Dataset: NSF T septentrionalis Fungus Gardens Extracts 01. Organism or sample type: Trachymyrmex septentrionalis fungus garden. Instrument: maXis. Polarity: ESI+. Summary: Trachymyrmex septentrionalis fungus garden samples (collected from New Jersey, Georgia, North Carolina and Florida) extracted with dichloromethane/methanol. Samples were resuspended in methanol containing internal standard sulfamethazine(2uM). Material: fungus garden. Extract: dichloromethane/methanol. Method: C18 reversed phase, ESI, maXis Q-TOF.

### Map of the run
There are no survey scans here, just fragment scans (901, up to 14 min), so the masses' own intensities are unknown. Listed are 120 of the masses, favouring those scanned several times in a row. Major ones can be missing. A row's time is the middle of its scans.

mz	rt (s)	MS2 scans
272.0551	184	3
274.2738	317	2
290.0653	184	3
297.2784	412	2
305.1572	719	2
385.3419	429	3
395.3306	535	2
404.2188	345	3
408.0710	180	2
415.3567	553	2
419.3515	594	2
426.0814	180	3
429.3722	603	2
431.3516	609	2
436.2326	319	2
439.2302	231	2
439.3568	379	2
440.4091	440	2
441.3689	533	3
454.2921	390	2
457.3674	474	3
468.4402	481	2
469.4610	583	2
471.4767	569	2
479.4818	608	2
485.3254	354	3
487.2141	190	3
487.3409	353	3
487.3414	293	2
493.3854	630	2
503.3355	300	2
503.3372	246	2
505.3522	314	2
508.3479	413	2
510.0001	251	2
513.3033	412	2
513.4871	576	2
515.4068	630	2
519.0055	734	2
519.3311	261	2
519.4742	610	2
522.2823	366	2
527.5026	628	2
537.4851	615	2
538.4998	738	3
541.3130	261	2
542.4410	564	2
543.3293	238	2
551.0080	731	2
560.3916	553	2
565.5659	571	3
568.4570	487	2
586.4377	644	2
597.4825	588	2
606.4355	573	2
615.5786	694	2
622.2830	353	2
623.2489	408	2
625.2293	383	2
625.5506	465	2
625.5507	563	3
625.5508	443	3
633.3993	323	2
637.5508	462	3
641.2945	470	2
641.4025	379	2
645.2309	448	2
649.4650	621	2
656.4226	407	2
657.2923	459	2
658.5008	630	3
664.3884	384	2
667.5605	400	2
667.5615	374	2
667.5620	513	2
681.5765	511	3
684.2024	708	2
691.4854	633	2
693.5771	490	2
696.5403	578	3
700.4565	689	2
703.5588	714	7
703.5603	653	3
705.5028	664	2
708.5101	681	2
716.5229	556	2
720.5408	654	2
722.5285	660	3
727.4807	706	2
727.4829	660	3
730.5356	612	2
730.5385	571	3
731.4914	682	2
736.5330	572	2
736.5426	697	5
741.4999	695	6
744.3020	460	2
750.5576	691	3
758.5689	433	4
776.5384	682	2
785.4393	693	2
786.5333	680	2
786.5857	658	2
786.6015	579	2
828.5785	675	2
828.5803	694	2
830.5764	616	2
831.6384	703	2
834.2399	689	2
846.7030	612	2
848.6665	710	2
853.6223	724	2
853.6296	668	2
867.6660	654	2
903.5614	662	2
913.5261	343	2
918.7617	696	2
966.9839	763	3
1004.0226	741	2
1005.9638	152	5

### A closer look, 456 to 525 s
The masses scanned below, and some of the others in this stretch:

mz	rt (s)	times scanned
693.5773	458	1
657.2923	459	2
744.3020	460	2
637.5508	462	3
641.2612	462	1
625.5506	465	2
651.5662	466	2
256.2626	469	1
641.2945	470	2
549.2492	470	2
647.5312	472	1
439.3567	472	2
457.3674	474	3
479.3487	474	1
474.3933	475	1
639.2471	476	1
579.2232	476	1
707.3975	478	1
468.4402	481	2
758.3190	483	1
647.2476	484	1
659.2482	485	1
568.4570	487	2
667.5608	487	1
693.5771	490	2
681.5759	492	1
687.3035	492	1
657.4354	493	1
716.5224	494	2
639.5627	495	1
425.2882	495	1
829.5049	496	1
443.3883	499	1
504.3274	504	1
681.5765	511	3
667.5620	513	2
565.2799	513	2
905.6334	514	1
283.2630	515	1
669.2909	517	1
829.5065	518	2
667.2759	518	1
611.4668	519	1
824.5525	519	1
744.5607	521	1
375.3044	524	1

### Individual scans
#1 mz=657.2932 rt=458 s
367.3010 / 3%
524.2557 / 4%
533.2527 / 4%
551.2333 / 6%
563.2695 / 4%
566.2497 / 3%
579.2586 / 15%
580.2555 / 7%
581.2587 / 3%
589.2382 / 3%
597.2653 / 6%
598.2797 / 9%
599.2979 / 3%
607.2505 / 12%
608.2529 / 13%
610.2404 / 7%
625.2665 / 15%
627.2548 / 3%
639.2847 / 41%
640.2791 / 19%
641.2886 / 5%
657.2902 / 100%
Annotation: Neutral losses: H2O to 639.2847, CH4O to 625.2665. C36H41N4O8+; most likely C36H40N4O8 as [M+H]+. No structure assigned.

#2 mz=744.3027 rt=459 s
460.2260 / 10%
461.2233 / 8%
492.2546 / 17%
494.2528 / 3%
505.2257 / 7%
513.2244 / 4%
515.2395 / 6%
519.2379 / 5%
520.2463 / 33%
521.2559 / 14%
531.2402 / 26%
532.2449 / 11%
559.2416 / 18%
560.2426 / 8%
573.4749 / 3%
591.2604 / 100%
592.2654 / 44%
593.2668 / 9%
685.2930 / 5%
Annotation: Formula candidates: C38H50NO12S+ 0.23. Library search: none.

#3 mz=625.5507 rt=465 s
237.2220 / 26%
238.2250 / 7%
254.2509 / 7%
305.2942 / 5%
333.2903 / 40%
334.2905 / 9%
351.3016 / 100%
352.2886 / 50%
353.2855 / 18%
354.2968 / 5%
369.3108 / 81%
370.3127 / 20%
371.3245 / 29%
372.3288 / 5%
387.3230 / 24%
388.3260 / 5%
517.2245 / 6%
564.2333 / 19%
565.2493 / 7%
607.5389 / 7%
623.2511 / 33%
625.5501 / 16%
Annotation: Tentatively CCCCCCCCCCCCCCCC(=O)OC(CCCCCCCCCCCCC)CC(=O)NC(CCCN)C(=O)O or a related isomer (C37H72N2O5, [M+H]+). (p = 0.50). Likely class: Carboxylic acids and derivatives.
Structure candidates for C37H72N2O5 [M+H]+, most likely first:
  CCCCCCCCCCCCCCCC(=O)OC(CCCCCCCCCCCCC)CC(=O)NC(CCCN)C(=O)O (0.14)
  CCCCCCCCCCCCCCCC(=O)OC(CCCCCCCC)CCCCCCC(=O)NC(CCCN)C(=O)O (0.04)
  not listed (0.82)

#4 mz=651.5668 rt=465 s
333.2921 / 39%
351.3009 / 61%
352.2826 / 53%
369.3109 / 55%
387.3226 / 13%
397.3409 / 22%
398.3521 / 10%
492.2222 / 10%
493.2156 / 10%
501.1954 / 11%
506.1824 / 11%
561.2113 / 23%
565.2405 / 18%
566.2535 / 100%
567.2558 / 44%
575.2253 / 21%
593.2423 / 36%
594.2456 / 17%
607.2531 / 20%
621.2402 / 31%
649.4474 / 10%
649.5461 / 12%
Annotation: Best ion formula, uncertain: C39H75N2O5+. A better scan would help confirm this. Much of the strong signal is not assigned to this ion.

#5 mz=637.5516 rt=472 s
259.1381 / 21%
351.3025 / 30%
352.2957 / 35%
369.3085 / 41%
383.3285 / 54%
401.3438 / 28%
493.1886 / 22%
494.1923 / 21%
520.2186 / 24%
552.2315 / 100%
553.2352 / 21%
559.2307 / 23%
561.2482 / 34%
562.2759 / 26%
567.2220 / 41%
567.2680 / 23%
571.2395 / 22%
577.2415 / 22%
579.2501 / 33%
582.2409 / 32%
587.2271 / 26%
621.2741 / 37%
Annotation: Best ion formula, uncertain: C38H73N2O5+. Much of the strong signal is not assigned to this ion.

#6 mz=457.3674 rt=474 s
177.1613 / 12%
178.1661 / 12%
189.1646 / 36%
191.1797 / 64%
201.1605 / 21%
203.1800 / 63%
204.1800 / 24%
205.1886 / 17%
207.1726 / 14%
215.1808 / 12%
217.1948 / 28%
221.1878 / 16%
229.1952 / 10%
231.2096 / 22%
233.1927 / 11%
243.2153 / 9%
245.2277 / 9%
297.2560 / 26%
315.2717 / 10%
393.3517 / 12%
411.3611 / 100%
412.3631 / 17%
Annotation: Neutral losses: CH2O2 to 411.3611, CH2O2 + H2O to 393.3517. C30H49O3+; most likely C30H48O3 as [M+H]+. No structure assigned. A better scan would help confirm this. (p = 0.71).
Structure candidates for C30H48O3 [M+H]+, most likely first:
  Oleanolic acid, CC1(C)CCC2(C(=O)O)CCC3(C)C(=CCC4C5(C)CCC(O)C(C)(C)C5CCC43C)C2C1 (0.05)
  CC(C)C1CCC2(C(=O)O)CCC3(C)C(=CCC4C5(C)CCC(O)C(C)(C)C5CCC43C)C12 (0.05)
  CC1CCC2(OC=O)CCC3(C)C(=CCC4C5(C)CCC(O)C(C)(C)C5CCC43C)C2C1C (0.04)
  Ursolic acid, CC1CCC2(C(=O)O)CCC3(C)C(=CCC4C5(C)CCC(O)C(C)(C)C5CCC43C)C2C1C (0.03)
  not listed (0.83)

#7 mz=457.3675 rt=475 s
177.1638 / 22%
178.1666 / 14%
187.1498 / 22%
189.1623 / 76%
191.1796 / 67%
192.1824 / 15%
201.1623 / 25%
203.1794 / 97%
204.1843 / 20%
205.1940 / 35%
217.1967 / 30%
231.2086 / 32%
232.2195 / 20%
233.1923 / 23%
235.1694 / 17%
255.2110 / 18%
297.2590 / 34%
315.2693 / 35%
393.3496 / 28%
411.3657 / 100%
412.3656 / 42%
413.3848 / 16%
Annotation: The ion is C30H49O3+. A better scan would help confirm this.

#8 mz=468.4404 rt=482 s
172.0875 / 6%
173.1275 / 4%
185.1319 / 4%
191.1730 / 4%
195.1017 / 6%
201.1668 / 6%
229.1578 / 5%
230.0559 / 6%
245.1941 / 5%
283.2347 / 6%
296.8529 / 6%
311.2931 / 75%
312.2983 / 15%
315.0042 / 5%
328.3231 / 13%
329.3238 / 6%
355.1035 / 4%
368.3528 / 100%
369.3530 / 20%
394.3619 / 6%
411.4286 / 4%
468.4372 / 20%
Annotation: The ion is C29H58NO3+. A better scan would help confirm this. (p = 0.96)

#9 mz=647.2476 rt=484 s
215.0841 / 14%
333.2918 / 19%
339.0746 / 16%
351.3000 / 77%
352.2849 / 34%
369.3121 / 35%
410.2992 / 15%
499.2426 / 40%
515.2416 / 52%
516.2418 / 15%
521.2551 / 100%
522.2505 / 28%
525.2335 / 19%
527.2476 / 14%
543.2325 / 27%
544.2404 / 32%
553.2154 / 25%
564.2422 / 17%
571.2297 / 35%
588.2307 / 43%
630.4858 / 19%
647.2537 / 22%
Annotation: Best ion formula, uncertain: C35H36N4NaO7+. This ion alone may not settle the call.

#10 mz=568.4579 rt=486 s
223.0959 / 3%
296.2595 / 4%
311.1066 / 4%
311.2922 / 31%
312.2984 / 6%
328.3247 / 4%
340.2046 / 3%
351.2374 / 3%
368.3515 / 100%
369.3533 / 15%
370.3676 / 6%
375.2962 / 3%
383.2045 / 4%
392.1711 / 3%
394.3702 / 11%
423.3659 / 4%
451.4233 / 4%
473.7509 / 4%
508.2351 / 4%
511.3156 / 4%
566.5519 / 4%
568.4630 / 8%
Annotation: C33H62NO6+; most likely C33H61NO6 as [M+H]+. No structure assigned. A better scan would help confirm this. (p = 0.76).
Structure candidates for C33H61NO6 [M+H]+, most likely first:
  CCCCCCCCCCCCCCCCCC(=O)OCCN1C(C)(C)CC(OC(=O)CCC(=O)O)CC1(C)C (in silico) (0.15)
  not listed (0.85)

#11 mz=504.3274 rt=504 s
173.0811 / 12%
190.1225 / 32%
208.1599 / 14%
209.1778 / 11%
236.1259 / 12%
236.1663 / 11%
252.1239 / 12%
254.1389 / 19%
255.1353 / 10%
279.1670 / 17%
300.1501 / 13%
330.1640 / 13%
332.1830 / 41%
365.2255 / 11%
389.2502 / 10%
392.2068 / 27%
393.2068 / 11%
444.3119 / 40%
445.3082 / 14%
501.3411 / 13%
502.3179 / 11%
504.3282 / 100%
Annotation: C27H47NNaO6+; most likely C27H47NO6 as [M+Na]+. No structure assigned. A better scan would help confirm this. (p = 0.85)

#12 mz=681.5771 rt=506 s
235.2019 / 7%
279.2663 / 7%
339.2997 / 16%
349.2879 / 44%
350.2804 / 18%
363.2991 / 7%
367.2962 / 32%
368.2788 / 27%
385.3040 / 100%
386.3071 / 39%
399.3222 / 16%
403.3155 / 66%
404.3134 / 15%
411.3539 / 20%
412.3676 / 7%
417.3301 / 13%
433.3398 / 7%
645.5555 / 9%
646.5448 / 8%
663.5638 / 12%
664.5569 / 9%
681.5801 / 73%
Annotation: C40H77N2O6+; most likely C40H76N2O6 as [M+H]+. No structure assigned. (p = 0.86) Likely class: Carboxylic acids and derivatives.

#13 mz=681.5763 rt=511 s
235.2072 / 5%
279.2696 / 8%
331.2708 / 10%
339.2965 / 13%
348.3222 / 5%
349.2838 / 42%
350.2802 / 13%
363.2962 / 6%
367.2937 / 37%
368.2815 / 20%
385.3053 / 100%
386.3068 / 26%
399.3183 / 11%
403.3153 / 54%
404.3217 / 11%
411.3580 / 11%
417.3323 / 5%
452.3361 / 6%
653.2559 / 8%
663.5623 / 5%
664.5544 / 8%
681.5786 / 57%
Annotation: C40H77N2O6+; most likely C40H76N2O6 as [M+H]+. No structure assigned. (p = 0.86) Likely class: Carboxylic acids and derivatives.

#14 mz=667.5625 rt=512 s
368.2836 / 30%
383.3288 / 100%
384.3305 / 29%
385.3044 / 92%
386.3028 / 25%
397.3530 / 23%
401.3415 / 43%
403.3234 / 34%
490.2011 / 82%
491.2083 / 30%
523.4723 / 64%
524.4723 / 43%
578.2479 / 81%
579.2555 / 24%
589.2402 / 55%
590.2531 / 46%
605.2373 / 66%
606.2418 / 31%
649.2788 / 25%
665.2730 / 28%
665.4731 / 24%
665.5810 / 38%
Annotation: Best ion formula, uncertain: C39H75N2O6+. A better scan would help confirm this. Much of the strong signal is not assigned to this ion.

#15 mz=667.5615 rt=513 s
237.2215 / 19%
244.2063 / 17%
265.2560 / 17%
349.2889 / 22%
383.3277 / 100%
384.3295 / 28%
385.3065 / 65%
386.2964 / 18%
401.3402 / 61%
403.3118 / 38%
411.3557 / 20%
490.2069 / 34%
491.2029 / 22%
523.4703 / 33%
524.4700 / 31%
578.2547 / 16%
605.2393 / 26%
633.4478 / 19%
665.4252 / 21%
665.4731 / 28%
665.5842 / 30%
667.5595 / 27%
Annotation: Best ion formula, uncertain: C39H75N2O6+. A better scan would help confirm this.

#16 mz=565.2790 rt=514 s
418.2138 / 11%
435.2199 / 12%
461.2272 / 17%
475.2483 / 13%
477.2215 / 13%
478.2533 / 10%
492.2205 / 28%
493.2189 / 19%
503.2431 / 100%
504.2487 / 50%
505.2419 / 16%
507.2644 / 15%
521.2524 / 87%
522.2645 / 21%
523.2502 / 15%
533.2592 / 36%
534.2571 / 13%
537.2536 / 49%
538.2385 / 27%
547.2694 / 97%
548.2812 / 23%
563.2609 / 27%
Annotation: Neutral losses: H2O to 547.2694. Best ion formula, uncertain: C33H41O8+. (p = 0.56)

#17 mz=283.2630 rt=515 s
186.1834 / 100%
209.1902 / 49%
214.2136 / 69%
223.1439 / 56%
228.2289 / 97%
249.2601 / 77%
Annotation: Best ion formula, uncertain: C18H35O2+. Much of the strong signal is not assigned to this ion.

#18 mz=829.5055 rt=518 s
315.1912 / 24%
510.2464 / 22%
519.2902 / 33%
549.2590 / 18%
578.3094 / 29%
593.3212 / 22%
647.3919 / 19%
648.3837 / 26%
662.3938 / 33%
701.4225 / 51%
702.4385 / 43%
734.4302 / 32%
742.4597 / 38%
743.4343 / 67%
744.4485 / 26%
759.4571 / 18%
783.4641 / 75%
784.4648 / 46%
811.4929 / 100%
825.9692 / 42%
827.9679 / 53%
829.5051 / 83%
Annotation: Neutral losses: H2O to 811.4929, C2H6O to 783.4641. Formula: undetermined. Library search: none.

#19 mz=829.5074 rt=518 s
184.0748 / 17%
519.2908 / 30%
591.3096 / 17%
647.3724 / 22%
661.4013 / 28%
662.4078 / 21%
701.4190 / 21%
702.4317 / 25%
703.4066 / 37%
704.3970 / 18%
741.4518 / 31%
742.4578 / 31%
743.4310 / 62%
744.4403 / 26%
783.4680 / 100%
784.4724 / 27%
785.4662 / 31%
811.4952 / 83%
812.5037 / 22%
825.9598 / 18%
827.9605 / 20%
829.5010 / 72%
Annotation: Neutral losses: H2O to 811.4952, C2H6O to 783.4680. Formula: undetermined. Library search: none.

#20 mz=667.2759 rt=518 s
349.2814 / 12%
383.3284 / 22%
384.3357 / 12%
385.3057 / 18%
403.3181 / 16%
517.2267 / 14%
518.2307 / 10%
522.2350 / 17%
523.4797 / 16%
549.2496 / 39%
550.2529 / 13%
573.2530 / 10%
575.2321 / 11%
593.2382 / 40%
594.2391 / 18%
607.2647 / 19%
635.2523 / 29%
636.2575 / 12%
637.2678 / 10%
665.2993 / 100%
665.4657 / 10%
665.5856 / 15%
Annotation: Best ion formula, uncertain: C37H39N4O8+. A better scan would help confirm this.

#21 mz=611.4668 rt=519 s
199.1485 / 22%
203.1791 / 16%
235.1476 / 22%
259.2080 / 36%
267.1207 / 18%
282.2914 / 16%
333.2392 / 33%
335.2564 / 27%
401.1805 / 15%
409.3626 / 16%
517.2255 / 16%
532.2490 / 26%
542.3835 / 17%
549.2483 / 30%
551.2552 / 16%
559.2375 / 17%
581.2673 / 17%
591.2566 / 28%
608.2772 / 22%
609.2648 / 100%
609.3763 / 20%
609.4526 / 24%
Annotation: Best ion formula, uncertain: C39H63O5+. Much of the strong signal is not assigned to this ion.

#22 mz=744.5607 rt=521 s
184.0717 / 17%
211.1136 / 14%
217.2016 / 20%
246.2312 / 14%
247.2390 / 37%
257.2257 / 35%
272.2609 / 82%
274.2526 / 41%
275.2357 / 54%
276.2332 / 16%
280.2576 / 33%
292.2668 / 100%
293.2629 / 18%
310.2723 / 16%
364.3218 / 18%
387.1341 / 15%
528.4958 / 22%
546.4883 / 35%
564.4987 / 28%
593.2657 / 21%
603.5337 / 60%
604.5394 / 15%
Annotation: Neutral losses: C6H12O6 to 564.4987. The ion is C41H78NO10+.

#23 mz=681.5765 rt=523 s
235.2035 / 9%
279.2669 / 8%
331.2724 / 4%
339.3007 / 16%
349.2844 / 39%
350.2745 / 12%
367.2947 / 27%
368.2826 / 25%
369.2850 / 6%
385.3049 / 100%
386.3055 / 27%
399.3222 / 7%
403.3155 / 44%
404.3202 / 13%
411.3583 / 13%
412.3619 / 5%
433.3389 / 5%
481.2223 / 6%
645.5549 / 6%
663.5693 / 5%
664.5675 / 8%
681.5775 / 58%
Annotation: Tentatively CCCCCCCCCCCCCC(CC(=O)NC(CCCN)C(=O)O)OC(=O)C(O)CCCCCCCCC1CC1CCCCCC or a related isomer (C40H76N2O6, [M+H]+). (p = 0.50) Likely class: Carboxylic acids and derivatives.

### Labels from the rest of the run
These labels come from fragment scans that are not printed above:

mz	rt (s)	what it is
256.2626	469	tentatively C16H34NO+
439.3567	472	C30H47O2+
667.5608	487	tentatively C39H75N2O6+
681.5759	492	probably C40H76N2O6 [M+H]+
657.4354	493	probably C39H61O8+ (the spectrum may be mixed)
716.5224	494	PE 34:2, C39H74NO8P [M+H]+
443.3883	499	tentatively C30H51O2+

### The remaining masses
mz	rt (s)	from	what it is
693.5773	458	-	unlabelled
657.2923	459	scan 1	probably C36H40N4O8 [M+H]+
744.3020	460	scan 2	unlabelled
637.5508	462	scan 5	tentatively C38H73N2O5+ (the spectrum may be mixed)
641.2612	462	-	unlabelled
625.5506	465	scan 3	tentatively CCCCCCCCCCCCCCCC(=O)OC(CCCCCCCCCCCCC)CC(=O)NC(CCCN)C(=O)O or an isomer, C37H72N2O5 [M+H]+
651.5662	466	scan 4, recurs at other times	tentatively C39H75N2O5+ (the spectrum may be mixed) (perhaps background, or a peak's tail)
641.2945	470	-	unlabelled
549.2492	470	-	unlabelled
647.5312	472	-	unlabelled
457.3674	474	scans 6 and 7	probably C30H48O3 [M+H]+
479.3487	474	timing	probably [M+Na]+ of the molecule that gives 457.3674 (C30H48O3)
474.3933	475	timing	probably [M+NH4]+ of the molecule that gives 457.3674 (C30H48O3)
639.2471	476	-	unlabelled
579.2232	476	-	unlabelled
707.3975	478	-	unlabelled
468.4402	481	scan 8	probably C29H58NO3+
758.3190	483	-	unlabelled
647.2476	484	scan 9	tentatively C35H36N4NaO7+
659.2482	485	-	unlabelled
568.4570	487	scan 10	probably C33H61NO6 [M+H]+
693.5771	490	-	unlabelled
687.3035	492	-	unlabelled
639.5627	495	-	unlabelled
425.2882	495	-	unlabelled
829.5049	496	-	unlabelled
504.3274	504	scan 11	probably C27H47NO6 [M+Na]+
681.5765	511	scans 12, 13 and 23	tentatively CCCCCCCCCCCCCC(CC(=O)NC(CCCN)C(=O)O)OC(=O)C(O)CCCCCCCCC1CC1CCCCCC or an isomer, C40H76N2O6 [M+H]+
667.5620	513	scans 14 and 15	tentatively C39H75N2O6+ (the spectrum may be mixed)
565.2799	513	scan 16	tentatively C33H41O8+
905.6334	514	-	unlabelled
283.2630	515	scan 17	tentatively C18H35O2+ (the spectrum may be mixed)
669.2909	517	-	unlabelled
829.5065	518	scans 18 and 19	unlabelled
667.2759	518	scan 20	tentatively C37H39N4O8+
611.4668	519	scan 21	tentatively C39H63O5+ (the spectrum may be mixed)
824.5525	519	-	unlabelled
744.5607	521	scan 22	probably C41H78NO10+
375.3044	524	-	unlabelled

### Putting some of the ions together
- At 474 s, 3 masses probably come from one molecule, C30H48O3: 457.3674 [M+H]+, 479.3487 [M+Na]+ and 474.3933 [M+NH4]+.